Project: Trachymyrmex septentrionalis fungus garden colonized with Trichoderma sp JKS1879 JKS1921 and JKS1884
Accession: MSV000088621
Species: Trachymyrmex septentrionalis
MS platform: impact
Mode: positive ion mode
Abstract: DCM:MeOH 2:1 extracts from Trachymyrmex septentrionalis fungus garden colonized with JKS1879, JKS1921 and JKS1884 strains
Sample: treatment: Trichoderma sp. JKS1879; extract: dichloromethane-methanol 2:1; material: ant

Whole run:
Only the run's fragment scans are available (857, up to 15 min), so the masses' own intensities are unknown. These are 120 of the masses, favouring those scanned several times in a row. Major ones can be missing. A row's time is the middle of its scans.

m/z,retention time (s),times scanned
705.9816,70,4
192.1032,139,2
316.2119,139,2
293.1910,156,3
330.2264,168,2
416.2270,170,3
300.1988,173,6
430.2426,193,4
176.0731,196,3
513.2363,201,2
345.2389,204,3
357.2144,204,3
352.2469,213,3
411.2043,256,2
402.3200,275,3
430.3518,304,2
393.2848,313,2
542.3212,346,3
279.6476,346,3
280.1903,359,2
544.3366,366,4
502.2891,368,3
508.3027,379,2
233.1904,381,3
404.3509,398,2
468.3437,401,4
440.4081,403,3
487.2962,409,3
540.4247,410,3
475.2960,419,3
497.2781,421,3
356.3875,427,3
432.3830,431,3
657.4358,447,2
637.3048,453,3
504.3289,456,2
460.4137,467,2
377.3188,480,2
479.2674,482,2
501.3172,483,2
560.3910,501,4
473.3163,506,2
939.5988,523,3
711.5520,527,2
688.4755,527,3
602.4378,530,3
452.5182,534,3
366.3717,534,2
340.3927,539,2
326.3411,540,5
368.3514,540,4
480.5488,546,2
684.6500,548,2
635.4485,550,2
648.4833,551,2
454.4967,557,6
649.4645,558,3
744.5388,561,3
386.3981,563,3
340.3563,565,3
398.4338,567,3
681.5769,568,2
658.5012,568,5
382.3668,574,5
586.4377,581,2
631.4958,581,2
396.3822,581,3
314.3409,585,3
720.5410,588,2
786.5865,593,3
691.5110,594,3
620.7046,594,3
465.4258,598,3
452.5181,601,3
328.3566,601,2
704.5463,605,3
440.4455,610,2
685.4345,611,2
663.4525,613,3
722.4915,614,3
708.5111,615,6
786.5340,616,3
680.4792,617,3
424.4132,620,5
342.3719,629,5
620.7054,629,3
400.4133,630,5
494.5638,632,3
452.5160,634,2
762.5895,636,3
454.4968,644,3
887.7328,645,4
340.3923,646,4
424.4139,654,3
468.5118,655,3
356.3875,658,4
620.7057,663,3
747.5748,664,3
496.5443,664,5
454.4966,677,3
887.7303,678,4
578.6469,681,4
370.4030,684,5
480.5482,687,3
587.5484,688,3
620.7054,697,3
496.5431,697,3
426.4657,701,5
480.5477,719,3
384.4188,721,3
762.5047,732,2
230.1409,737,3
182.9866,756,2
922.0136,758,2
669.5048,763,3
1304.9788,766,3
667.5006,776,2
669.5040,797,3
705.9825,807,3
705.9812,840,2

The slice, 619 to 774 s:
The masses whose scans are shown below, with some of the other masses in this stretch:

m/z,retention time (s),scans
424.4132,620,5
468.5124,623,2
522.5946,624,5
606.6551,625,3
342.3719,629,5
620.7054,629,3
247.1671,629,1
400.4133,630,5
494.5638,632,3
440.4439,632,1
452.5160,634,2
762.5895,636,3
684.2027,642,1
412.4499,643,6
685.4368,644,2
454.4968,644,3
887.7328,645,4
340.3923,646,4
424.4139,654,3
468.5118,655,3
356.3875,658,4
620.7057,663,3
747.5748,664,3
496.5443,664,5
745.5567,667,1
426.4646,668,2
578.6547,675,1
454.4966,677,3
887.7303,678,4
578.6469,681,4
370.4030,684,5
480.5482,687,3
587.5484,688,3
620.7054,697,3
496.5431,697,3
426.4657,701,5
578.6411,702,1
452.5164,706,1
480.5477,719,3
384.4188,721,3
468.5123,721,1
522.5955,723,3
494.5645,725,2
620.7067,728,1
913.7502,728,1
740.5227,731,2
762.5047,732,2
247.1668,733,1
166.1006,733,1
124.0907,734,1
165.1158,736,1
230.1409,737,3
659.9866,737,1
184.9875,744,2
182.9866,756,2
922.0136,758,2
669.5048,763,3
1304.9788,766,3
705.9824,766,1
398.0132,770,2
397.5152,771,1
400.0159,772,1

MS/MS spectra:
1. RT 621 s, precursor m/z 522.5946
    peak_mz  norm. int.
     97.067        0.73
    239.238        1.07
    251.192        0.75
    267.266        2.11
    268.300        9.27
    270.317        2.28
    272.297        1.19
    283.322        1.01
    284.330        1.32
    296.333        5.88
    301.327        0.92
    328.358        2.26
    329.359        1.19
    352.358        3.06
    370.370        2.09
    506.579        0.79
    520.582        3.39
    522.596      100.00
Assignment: Best ion formula, uncertain: C36H76N+.

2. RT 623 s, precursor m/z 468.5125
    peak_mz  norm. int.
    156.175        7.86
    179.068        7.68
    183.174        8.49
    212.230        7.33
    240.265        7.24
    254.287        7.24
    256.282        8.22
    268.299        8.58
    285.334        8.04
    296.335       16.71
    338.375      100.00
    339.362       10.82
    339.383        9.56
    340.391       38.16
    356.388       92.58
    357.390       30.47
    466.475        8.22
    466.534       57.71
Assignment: Best ion formula, uncertain: C31H66NO+.

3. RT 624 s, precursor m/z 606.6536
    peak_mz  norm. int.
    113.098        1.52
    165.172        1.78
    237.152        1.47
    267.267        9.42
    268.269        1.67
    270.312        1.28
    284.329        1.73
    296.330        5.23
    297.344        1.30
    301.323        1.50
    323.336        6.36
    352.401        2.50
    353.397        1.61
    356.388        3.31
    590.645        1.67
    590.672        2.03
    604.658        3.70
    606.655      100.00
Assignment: By mass alone: 113.098 C7H13O+.

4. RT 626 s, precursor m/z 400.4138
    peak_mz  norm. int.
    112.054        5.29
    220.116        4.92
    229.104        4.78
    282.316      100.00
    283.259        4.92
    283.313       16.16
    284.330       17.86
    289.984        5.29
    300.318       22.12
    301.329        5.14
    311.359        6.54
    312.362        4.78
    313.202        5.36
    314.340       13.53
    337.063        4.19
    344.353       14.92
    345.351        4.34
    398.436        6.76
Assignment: Losses from the precursor: C4H8 to 344.353. Ranked ion formulas (unconfirmed): C25H54NO2+, score 0.18.

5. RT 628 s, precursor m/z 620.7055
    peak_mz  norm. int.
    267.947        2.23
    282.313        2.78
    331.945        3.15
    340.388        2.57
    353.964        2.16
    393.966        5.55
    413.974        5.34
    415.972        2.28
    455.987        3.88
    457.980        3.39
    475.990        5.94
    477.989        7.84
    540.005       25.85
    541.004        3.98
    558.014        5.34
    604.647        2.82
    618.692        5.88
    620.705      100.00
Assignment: Reads as inorganic or metal-containing ion. Confidence 0.80.

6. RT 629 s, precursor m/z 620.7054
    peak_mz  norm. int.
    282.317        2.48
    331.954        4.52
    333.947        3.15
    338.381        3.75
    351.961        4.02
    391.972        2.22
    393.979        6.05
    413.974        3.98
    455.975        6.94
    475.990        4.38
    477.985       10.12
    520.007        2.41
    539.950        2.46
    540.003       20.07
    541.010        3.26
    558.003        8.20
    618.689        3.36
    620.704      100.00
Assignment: Reads as inorganic or metal-containing ion. A better scan would help confirm this. Confidence 0.78.

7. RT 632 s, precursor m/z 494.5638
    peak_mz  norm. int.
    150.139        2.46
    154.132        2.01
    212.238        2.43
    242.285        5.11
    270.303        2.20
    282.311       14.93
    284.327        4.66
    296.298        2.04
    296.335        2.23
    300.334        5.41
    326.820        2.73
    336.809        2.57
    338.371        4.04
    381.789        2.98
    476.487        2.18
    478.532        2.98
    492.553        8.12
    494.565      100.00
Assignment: Best ion formula, uncertain: C34H72N+.

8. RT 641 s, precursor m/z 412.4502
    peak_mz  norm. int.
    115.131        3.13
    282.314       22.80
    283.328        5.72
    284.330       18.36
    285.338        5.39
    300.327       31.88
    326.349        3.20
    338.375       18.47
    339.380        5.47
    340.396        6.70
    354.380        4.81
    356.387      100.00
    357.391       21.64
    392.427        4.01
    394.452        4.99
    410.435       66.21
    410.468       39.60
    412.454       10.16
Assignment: Best ion formula, uncertain: C27H58NO+. A better scan would help confirm this.

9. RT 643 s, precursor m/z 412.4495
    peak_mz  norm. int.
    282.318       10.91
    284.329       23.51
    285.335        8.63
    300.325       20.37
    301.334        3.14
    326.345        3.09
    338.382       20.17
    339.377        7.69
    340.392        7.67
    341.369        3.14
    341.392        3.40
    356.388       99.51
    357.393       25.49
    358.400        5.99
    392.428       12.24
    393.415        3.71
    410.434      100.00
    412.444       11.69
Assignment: Best ion formula, uncertain: C27H58NO+. A better scan would help confirm this.

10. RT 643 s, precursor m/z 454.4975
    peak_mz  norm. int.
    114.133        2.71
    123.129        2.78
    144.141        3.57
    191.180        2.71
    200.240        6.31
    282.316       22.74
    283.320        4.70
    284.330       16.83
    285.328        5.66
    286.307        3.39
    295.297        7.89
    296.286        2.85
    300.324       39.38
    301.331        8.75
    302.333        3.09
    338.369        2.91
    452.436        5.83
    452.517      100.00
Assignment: Best ion formula, uncertain: C30H64NO+. A better scan would help confirm this.

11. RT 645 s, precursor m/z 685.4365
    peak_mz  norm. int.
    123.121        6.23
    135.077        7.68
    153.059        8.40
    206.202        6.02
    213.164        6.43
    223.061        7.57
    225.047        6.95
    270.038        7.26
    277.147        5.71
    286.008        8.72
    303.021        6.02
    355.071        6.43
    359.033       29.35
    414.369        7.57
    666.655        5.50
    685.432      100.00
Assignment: Reads as siloxane background ion. A better scan would help confirm this. Confidence 0.93.

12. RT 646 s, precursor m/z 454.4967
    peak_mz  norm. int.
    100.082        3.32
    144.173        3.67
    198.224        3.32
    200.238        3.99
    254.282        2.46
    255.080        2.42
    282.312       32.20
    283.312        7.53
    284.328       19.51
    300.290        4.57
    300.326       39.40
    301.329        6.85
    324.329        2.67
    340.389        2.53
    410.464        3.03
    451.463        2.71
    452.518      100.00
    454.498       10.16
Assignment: Best ion formula, uncertain: C30H64NO+. A better scan would help confirm this. Much of the strong signal is not assigned to this ion.

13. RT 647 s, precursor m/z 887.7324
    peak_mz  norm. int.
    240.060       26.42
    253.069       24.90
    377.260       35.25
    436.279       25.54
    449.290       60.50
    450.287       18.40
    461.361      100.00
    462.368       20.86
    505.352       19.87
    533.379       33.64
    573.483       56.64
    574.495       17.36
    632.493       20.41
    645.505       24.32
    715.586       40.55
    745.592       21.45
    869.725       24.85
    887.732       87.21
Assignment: Losses from the precursor: H2O to 869.725.

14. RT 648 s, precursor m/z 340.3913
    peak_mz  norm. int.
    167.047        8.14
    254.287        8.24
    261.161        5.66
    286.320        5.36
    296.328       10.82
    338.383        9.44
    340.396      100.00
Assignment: Best ion formula, uncertain: C23H50N+. A better scan would help confirm this.

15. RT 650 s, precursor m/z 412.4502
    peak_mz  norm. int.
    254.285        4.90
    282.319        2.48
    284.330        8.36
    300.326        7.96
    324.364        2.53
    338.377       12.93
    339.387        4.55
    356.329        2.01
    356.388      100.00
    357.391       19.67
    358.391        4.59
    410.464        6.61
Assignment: Best ion formula, uncertain: C27H58NO+. A better scan would help confirm this. Confidence 0.90.
Peak assignments:
- 254.285 = C17H36N+
- 300.326 = C19H42NO+
- 356.388 = C23H50NO+ loss of C4H8

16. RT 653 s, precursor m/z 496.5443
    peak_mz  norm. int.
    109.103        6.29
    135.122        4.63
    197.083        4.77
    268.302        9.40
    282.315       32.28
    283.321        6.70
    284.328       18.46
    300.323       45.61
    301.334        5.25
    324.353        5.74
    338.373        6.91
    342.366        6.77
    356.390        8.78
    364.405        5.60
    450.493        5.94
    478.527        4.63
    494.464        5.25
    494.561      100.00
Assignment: The ion is C33H70NO+. A better scan would help confirm this.

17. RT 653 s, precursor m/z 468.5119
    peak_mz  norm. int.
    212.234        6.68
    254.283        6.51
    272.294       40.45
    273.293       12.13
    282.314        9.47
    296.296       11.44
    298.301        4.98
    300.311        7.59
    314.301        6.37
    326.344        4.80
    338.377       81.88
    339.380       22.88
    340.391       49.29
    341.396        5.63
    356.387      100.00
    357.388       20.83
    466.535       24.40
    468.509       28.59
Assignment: Best ion formula, uncertain: C31H66NO+.

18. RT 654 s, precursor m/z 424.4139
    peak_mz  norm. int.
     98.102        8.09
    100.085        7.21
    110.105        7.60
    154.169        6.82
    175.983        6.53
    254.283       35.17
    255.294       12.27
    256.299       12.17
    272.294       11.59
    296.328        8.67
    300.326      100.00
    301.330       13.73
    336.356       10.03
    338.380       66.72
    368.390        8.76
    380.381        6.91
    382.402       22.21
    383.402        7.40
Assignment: Best ion formula, uncertain: C27H54NO2+. A better scan would help confirm this. Confidence 0.79.
Peak assignments:
- 300.326 = C19H42NO+
- 338.380 = C23H48N+ loss of C4H6O2
- 368.390 = C24H50NO+ loss of C3H4O

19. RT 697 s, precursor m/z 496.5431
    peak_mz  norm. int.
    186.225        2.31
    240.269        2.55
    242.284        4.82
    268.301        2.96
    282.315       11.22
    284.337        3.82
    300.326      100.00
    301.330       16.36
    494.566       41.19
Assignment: The ion is C33H70NO+. Confidence 1.00.
Peak assignments:
- 242.284 = C16H36N+
- 300.326 = C19H42NO+

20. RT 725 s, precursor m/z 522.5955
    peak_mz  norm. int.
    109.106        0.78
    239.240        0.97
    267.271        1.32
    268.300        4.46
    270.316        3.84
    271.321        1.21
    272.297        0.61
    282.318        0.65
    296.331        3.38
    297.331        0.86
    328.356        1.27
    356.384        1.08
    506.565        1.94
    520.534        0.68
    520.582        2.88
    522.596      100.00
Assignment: The ion is C36H76N+. A better scan would help confirm this. Confidence 0.94.
Peak assignments:
- 268.300 = C18H38N+
- 270.316 = C18H40N+
- 282.318 = C19H40N+
- 296.331 = C20H42N+
- 506.565 = C35H72N+ loss of CH4
- 522.596 = precursor

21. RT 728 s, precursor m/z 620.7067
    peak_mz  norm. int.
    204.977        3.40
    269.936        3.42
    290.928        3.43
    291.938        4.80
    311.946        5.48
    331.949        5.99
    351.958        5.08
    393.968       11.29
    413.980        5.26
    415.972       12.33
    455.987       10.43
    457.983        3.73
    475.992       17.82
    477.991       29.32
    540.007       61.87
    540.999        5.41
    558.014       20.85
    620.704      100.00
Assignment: Reads as inorganic or metal-containing ion. Confidence 0.80.

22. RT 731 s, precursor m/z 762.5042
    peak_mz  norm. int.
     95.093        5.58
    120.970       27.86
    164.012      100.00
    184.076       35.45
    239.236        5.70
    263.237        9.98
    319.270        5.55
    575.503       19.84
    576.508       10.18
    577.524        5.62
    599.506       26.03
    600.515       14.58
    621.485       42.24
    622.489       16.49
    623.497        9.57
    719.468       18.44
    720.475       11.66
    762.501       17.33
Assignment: Best ion formula, uncertain: C41H74NNaO8P+. Confidence 0.64.
Peak assignments:
- 120.970 = C2H2O4P+
- 184.076 = C12H10NO+
- 621.485 = C39H66NaO4+
- 719.468 = C39H69NaO8P+ loss of C2H5N
- 720.475 = C39H70NaO8P+•
- 762.501 = precursor

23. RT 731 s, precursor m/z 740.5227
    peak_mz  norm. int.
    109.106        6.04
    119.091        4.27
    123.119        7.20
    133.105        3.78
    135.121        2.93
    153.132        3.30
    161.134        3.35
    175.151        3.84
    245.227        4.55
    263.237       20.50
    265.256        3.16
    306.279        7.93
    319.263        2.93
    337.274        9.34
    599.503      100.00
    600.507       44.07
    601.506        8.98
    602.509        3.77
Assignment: Lipid: PE 36:4 (C41H74NO8P, [M+H]+).
Peak assignments:
- 245.227 = C18H29+
- 263.237 = C18H31O+
- 306.279 = C20H36NO+
- 337.274 = C21H37O3+
- 599.503 = C39H67O4+

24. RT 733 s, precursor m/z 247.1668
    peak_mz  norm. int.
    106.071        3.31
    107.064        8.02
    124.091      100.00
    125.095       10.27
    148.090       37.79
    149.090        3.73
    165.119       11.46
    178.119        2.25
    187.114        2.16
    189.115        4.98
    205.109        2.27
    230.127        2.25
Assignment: Best ion formula, uncertain: C12H19N6+. This ion alone may not settle the call. Much of the strong signal is not assigned to this ion.

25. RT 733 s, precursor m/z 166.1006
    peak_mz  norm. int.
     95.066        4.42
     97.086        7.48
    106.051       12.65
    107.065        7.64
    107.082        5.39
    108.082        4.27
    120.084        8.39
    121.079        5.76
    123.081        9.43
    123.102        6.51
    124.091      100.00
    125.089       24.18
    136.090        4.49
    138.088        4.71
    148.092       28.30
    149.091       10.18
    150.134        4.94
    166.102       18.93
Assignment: Losses from the precursor: H2O to 148.092, C2H2O to 124.091.

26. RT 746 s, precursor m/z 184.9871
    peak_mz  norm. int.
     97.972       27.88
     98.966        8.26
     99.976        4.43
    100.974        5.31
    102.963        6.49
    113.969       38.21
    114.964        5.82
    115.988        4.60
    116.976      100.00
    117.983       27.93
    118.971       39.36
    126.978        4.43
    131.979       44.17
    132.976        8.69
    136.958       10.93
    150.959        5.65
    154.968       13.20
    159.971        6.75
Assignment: Reads as inorganic or metal-containing ion. Confidence 0.80.

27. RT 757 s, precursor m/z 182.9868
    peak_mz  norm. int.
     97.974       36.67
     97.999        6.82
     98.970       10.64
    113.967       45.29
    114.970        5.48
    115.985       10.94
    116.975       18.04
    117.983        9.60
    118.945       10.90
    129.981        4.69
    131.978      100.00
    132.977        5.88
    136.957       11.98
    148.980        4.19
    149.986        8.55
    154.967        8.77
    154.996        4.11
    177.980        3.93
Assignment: Reads as inorganic or metal-containing ion. Confidence 0.80.

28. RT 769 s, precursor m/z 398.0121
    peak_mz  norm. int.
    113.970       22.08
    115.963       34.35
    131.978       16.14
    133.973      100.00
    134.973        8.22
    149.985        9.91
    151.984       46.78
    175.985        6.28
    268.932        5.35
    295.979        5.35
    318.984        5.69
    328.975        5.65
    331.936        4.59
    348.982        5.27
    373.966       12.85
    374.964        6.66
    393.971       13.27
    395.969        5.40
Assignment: Reads as inorganic or metal-containing ion. Confidence 0.80.

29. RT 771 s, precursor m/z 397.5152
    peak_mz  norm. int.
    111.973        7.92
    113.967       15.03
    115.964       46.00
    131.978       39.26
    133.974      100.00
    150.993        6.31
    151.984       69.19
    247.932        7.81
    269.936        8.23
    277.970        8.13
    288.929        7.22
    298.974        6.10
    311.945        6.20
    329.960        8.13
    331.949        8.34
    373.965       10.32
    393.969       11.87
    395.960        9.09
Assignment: Reads as inorganic or metal-containing ion. Confidence 0.80.

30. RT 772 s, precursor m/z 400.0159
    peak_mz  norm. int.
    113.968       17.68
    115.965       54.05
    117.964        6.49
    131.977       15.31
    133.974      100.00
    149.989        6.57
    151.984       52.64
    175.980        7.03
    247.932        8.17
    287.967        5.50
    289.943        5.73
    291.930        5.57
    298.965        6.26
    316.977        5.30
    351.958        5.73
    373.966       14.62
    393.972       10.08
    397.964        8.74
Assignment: Reads as inorganic or metal-containing ion. Confidence 0.80.

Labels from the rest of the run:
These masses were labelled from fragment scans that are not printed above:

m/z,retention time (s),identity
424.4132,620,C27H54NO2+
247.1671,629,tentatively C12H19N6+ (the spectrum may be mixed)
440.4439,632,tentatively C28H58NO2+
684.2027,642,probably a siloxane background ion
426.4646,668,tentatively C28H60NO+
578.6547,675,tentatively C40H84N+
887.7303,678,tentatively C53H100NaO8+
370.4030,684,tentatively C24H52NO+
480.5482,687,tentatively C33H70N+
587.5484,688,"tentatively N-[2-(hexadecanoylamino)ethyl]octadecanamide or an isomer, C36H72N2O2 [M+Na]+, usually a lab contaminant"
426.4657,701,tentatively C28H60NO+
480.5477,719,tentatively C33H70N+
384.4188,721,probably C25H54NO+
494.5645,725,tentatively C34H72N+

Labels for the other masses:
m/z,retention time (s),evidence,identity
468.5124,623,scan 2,tentatively C31H66NO+
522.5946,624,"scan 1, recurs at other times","tentatively C36H76N+ (perhaps background, or a peak's tail)"
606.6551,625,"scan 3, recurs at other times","unassigned (perhaps background, or a peak's tail)"
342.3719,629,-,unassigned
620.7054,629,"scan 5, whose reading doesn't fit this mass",unassigned
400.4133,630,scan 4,unassigned
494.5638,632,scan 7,tentatively C34H72N+
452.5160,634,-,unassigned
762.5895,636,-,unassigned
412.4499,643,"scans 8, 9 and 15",tentatively C27H58NO+
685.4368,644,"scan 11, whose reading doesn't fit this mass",unassigned
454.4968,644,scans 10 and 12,tentatively C30H64NO+
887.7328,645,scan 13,unassigned
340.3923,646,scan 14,tentatively C23H50N+
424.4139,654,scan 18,tentatively C27H54NO2+
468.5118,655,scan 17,tentatively C31H66NO+
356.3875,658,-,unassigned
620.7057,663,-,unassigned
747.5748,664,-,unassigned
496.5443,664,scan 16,probably C33H70NO+
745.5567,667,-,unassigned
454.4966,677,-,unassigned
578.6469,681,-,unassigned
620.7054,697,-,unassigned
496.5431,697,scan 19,C33H70NO+
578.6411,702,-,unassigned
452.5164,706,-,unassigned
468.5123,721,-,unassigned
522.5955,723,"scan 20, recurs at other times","probably C36H76N+ (perhaps background, or a peak's tail)"
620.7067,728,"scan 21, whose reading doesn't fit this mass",unassigned
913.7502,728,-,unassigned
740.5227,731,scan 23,"PE 36:4, C41H74NO8P [M+H]+"
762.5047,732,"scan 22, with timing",probably [M+Na]+ of the molecule that gives 740.5227 (PE 36:4)
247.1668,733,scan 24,tentatively C12H19N6+ (the spectrum may be mixed)
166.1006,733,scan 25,unassigned
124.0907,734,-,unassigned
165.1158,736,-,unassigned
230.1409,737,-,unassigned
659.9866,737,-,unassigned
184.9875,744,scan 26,probably an inorganic or metal-containing ion
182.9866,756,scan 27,probably an inorganic or metal-containing ion
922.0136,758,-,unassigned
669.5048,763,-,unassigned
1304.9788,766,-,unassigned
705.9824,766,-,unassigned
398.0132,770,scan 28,probably an inorganic or metal-containing ion
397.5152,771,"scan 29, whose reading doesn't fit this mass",unassigned
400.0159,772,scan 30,probably an inorganic or metal-containing ion

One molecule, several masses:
- At 731 s, 2 masses probably come from one molecule, PE 36:4 (C41H74NO8P): 740.5227 [M+H]+ and 762.5047 [M+Na]+.